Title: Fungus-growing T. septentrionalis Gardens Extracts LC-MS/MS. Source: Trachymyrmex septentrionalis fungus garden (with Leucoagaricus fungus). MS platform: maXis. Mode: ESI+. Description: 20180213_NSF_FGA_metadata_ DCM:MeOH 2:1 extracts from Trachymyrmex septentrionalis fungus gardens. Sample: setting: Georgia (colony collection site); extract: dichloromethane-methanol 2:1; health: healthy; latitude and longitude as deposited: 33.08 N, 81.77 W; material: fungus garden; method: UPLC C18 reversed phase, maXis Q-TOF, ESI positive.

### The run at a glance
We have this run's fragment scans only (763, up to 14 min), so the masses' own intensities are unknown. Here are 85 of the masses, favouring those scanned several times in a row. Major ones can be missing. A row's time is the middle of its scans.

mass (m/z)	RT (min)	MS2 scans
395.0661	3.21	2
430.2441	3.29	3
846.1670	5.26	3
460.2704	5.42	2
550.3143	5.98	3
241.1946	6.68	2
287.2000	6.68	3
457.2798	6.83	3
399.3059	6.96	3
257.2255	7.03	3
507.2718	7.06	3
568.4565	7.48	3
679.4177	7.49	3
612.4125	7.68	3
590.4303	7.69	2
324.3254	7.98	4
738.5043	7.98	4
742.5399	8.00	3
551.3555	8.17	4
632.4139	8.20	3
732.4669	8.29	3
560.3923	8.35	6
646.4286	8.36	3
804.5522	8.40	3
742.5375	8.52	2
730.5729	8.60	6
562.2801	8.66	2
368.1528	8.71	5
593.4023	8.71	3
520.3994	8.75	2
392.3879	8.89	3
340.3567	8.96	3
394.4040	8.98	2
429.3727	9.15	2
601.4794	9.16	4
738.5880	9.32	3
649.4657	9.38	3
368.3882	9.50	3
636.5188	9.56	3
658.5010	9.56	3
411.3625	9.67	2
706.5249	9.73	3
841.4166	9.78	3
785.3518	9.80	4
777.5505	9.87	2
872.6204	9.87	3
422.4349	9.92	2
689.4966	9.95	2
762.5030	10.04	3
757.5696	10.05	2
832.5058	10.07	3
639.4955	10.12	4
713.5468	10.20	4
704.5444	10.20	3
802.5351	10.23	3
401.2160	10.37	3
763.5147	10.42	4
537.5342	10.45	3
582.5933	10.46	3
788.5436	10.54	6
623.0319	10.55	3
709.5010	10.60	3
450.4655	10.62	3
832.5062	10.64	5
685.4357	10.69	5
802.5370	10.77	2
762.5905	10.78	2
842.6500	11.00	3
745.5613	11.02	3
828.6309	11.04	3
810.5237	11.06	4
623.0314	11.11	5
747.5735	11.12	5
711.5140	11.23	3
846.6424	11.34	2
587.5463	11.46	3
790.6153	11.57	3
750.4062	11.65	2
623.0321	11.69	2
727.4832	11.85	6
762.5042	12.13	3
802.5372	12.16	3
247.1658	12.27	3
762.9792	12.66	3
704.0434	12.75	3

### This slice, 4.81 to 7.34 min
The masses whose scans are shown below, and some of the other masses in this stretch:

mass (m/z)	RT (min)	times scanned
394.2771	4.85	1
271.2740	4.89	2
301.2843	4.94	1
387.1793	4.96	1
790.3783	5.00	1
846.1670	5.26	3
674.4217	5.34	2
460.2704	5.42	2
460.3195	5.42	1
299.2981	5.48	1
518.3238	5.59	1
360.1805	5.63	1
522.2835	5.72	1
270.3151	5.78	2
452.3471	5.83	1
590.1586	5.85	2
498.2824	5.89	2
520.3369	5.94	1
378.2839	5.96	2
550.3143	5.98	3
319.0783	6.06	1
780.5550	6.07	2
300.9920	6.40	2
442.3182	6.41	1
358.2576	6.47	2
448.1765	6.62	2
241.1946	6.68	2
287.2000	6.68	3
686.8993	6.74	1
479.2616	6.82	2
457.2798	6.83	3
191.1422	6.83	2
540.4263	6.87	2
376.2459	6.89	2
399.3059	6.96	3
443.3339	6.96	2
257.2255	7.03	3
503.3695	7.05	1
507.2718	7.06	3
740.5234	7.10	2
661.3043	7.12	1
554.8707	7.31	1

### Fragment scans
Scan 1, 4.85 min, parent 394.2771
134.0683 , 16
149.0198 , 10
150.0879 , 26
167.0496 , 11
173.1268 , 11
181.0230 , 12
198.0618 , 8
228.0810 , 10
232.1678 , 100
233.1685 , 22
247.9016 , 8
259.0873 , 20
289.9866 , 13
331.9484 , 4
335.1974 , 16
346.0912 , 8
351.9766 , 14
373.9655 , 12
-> Best ion formula, uncertain: C26H36NO2+. This scan alone may not settle the call. Some main peaks are unassigned, so the spectrum may be mixed.

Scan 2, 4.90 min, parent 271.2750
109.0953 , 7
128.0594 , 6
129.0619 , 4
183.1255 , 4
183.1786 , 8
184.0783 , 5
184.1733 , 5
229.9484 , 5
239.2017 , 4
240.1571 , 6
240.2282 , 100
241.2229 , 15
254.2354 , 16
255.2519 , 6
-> The ion is C16H35N2O+. This scan alone may not settle the call. Some main peaks are unassigned, so the spectrum may be mixed.

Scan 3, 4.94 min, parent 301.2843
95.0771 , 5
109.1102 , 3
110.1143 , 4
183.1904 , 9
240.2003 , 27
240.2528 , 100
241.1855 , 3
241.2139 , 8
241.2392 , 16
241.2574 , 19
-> The ion is C17H37N2O2+. This scan alone may not settle the call. Some main peaks are unassigned, so the spectrum may be mixed.

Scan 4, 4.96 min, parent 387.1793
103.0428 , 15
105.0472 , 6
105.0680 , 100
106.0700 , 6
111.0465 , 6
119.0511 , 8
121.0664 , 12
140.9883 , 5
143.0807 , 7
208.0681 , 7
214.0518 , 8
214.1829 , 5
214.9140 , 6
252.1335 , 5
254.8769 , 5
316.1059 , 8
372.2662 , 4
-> The ion is C22H27O6+. This scan alone may not settle the call. Some main peaks are unassigned, so the spectrum may be mixed.

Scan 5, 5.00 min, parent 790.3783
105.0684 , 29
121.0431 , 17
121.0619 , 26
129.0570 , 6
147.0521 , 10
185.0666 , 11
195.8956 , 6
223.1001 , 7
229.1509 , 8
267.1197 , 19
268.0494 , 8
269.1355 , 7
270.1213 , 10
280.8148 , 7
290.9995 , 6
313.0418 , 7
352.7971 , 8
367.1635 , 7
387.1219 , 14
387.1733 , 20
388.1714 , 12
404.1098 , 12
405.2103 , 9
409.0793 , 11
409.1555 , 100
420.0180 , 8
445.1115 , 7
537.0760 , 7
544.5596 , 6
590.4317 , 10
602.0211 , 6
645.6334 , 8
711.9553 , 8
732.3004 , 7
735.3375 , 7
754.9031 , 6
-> Ion C44H56NO12+, likely [2M+NH4]+ of C22H26O6; structure open. This ion alone may not settle the call.
Assigned peaks: m/z 185.0666 C5H13O7+; m/z 290.9995 C9H7O11+; m/z 313.0418 C9H13O12+; m/z 387.1219 C24H19O5+; m/z 387.1733 C29H23O+; m/z 388.1714 C28H22NO+; m/z 405.2103 C19H33O9+; m/z 420.0180 C17H10NO12+; m/z 445.1115 C22H21O10+; m/z 732.3004 C40H46NO12+ loss of C4H10; m/z 735.3375 C41H51O12+ loss of C3H5N

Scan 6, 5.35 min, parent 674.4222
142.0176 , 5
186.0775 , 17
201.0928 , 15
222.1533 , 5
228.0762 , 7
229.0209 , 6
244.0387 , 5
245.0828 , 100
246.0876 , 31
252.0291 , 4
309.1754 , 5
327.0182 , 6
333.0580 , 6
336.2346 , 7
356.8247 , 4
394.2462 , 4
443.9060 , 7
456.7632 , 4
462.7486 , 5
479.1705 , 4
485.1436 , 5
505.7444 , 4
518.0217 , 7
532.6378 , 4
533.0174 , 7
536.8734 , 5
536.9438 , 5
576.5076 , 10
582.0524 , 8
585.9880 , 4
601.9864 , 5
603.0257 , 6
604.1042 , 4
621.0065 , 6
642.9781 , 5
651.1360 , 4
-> Formula candidates: C31H65NO12P+ 0.11. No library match.

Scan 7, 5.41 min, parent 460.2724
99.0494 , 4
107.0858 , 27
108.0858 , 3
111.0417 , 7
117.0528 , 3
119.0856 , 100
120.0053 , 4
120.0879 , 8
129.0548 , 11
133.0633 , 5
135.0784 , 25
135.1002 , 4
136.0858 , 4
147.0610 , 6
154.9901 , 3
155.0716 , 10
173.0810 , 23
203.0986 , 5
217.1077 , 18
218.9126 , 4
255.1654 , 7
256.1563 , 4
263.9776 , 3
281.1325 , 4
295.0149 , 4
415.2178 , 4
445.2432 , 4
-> Best ion formula, uncertain: C26H38NO6+. This scan alone may not settle the call.
Assigned peaks: m/z 107.0858 C8H11+; m/z 119.0856 C9H11+; m/z 129.0548 C6H9O3+; m/z 155.0716 C8H11O3+; m/z 173.0810 C8H13O4+; m/z 217.1077 C10H17O5+; m/z 256.1563 C13H22NO4+

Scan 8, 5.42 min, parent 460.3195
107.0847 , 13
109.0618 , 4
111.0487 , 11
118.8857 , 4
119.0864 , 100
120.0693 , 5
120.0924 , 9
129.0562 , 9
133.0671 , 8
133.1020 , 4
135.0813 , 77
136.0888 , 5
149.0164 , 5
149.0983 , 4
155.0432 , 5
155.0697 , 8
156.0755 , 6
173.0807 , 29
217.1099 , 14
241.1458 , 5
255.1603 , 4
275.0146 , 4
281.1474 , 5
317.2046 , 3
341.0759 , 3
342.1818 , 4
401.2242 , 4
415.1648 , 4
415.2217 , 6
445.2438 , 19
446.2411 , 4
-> Low-mass fragments fit 135.0813 C9H11O+, 119.0864 C9H11+. No formula scored well. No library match.

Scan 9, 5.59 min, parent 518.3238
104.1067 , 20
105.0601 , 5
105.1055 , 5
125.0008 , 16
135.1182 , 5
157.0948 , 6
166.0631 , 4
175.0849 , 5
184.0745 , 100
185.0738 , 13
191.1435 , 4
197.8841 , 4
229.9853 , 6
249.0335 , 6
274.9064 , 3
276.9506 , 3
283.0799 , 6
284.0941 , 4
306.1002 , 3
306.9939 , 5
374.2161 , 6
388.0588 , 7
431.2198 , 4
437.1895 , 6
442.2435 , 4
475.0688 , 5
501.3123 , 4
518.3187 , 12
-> [M+H]+ of LPC 18:3, C26H48NO7P (rule-based lipid annotation).
Assigned peaks: m/z 104.1067 C5H14NO+; m/z 125.0008 C2H6O4P+; m/z 135.1182 C10H15+; m/z 191.1435 C13H19O+; m/z 518.3187 C26H49NO7P+ (precursor)

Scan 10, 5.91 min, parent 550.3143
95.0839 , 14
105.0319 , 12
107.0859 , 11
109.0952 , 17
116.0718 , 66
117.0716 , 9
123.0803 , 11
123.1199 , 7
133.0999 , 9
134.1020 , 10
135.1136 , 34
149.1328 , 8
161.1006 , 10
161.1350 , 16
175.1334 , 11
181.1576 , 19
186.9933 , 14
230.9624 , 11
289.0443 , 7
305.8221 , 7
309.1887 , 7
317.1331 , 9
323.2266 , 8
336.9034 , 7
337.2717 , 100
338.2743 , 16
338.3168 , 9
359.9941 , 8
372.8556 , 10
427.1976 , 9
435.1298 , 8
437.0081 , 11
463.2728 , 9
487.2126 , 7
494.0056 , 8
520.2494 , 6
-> Low-mass fragments fit 149.1328 C11H17+, 116.0718 C5H10NO2+, 107.0859 C8H11+. No formula scored well. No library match.

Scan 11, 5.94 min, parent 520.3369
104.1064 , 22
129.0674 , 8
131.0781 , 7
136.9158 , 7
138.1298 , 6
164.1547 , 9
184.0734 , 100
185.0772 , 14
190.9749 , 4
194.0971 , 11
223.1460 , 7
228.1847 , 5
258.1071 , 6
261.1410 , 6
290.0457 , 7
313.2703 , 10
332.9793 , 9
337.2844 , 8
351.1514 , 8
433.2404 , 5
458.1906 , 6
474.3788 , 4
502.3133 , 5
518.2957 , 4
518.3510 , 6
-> Lipid: LPC 18:2 (C26H50NO7P, [M+H]+).
Assigned peaks: m/z 104.1064 C5H14NO+; m/z 184.0734 C5H15NO4P+; m/z 194.0971 C14H12N+; m/z 223.1460 C10H24O3P+; m/z 337.2844 C18H42O3P+

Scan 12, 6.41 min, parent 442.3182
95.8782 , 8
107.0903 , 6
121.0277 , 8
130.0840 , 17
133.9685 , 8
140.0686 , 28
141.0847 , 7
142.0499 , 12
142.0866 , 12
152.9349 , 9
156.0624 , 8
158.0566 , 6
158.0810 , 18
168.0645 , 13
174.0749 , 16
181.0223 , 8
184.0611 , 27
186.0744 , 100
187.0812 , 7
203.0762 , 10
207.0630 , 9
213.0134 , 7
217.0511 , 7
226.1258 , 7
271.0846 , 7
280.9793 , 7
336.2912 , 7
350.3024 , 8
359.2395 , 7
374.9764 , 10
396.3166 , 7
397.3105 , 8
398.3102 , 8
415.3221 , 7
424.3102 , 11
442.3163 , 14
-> Best ion formula, uncertain: C24H44NO6+.

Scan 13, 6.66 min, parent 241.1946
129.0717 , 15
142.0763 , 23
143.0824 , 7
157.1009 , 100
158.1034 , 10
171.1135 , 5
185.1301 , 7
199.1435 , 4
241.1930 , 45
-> The ion is C18H25+. Possibly formed in the source.
Assigned peaks: m/z 157.1009 C12H13+ loss of C6H12; m/z 241.1930 C18H25+ (precursor)

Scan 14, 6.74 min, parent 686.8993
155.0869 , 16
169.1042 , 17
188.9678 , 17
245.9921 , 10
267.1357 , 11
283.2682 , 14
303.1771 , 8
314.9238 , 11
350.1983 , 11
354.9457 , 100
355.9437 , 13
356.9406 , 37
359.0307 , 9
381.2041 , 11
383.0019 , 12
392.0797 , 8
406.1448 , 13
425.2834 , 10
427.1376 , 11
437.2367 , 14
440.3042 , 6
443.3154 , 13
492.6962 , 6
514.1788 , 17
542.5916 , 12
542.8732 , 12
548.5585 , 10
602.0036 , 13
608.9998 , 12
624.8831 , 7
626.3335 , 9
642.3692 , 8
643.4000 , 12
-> Reads as inorganic or metal-containing ion. This scan alone may not settle the call.

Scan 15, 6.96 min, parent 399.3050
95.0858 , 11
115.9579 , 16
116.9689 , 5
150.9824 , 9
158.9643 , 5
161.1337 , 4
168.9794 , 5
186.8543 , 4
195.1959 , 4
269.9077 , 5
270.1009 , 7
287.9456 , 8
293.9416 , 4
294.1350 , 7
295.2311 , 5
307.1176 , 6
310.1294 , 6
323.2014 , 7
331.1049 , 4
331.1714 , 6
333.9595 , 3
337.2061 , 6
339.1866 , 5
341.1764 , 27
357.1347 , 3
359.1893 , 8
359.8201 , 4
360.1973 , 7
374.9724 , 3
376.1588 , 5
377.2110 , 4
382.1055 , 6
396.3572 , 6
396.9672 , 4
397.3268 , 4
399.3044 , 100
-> Low-mass fragments fit 161.1337 C12H17+, 95.0858 C7H11+. No formula scored well. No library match.

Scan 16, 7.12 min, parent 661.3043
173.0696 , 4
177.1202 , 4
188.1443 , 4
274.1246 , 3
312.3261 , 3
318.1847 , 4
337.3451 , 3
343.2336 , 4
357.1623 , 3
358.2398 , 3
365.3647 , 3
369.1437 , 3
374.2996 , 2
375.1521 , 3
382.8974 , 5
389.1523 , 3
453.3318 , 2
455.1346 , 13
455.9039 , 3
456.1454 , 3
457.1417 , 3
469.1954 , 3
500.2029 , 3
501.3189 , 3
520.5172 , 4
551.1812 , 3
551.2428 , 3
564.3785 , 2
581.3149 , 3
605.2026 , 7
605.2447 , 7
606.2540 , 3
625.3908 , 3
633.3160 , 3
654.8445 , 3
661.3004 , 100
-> Losses from the precursor: C4H8 to 605.2447. No formula scored well. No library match.

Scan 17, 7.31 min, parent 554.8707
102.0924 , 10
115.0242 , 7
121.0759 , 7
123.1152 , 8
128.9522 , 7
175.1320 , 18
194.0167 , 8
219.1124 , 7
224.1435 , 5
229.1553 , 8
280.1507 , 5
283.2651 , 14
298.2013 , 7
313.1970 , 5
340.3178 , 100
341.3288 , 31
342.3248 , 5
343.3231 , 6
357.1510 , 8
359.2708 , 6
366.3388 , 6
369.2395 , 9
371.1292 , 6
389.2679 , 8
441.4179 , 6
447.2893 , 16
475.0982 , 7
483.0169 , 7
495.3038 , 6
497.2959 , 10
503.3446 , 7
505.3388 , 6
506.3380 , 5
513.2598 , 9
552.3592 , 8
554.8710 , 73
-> Low-mass fragments fit 121.0759 C7H9N2+, 102.0924 C5H12NO+. No formula scored well. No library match.

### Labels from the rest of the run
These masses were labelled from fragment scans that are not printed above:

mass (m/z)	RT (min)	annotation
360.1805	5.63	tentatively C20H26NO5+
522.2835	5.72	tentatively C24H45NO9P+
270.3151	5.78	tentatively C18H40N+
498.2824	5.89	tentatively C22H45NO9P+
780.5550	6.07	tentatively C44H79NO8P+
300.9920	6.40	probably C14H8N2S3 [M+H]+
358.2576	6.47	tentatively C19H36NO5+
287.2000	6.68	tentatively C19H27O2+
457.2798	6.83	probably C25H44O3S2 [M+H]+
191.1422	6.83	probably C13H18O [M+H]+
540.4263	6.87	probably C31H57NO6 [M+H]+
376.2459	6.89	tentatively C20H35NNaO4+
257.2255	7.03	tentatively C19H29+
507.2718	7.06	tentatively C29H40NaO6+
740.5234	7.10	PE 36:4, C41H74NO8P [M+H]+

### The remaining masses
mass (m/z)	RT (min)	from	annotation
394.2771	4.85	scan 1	tentatively C26H36NO2+ (the spectrum may be mixed)
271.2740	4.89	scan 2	probably C16H35N2O+ (the spectrum may be mixed)
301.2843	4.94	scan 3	probably C17H37N2O2+ (the spectrum may be mixed)
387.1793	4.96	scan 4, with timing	probably [M+H]+ of the molecule that gives 790.3783 (C22H26O6)
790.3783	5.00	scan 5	probably C22H26O6 [2M+NH4]+
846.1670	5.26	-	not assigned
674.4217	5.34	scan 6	not assigned
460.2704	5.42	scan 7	tentatively C26H38NO6+
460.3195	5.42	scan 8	not assigned
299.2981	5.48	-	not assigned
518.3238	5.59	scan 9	LPC 18:3, C26H48NO7P [M+H]+
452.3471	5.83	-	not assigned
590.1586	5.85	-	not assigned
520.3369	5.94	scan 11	LPC 18:2, C26H50NO7P [M+H]+
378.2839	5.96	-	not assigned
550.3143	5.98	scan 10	not assigned
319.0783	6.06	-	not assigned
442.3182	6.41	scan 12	tentatively C24H44NO6+
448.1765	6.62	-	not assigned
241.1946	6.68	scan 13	probably C18H25+
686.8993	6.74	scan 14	probably an inorganic or metal-containing ion
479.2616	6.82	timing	probably [M+Na]+ of the molecule that gives 457.2798 (C25H44O3S2)
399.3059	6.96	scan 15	not assigned
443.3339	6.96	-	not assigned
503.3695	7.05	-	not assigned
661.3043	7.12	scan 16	not assigned
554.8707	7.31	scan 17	not assigned

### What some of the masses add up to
- At 5.00 min, 2 masses probably come from one molecule, C22H26O6: 790.3783 [2M+NH4]+ and 387.1793 [M+H]+.
- At 6.83 min, 2 masses probably come from one molecule, C25H44O3S2: 457.2798 [M+H]+ and 479.2616 [M+Na]+.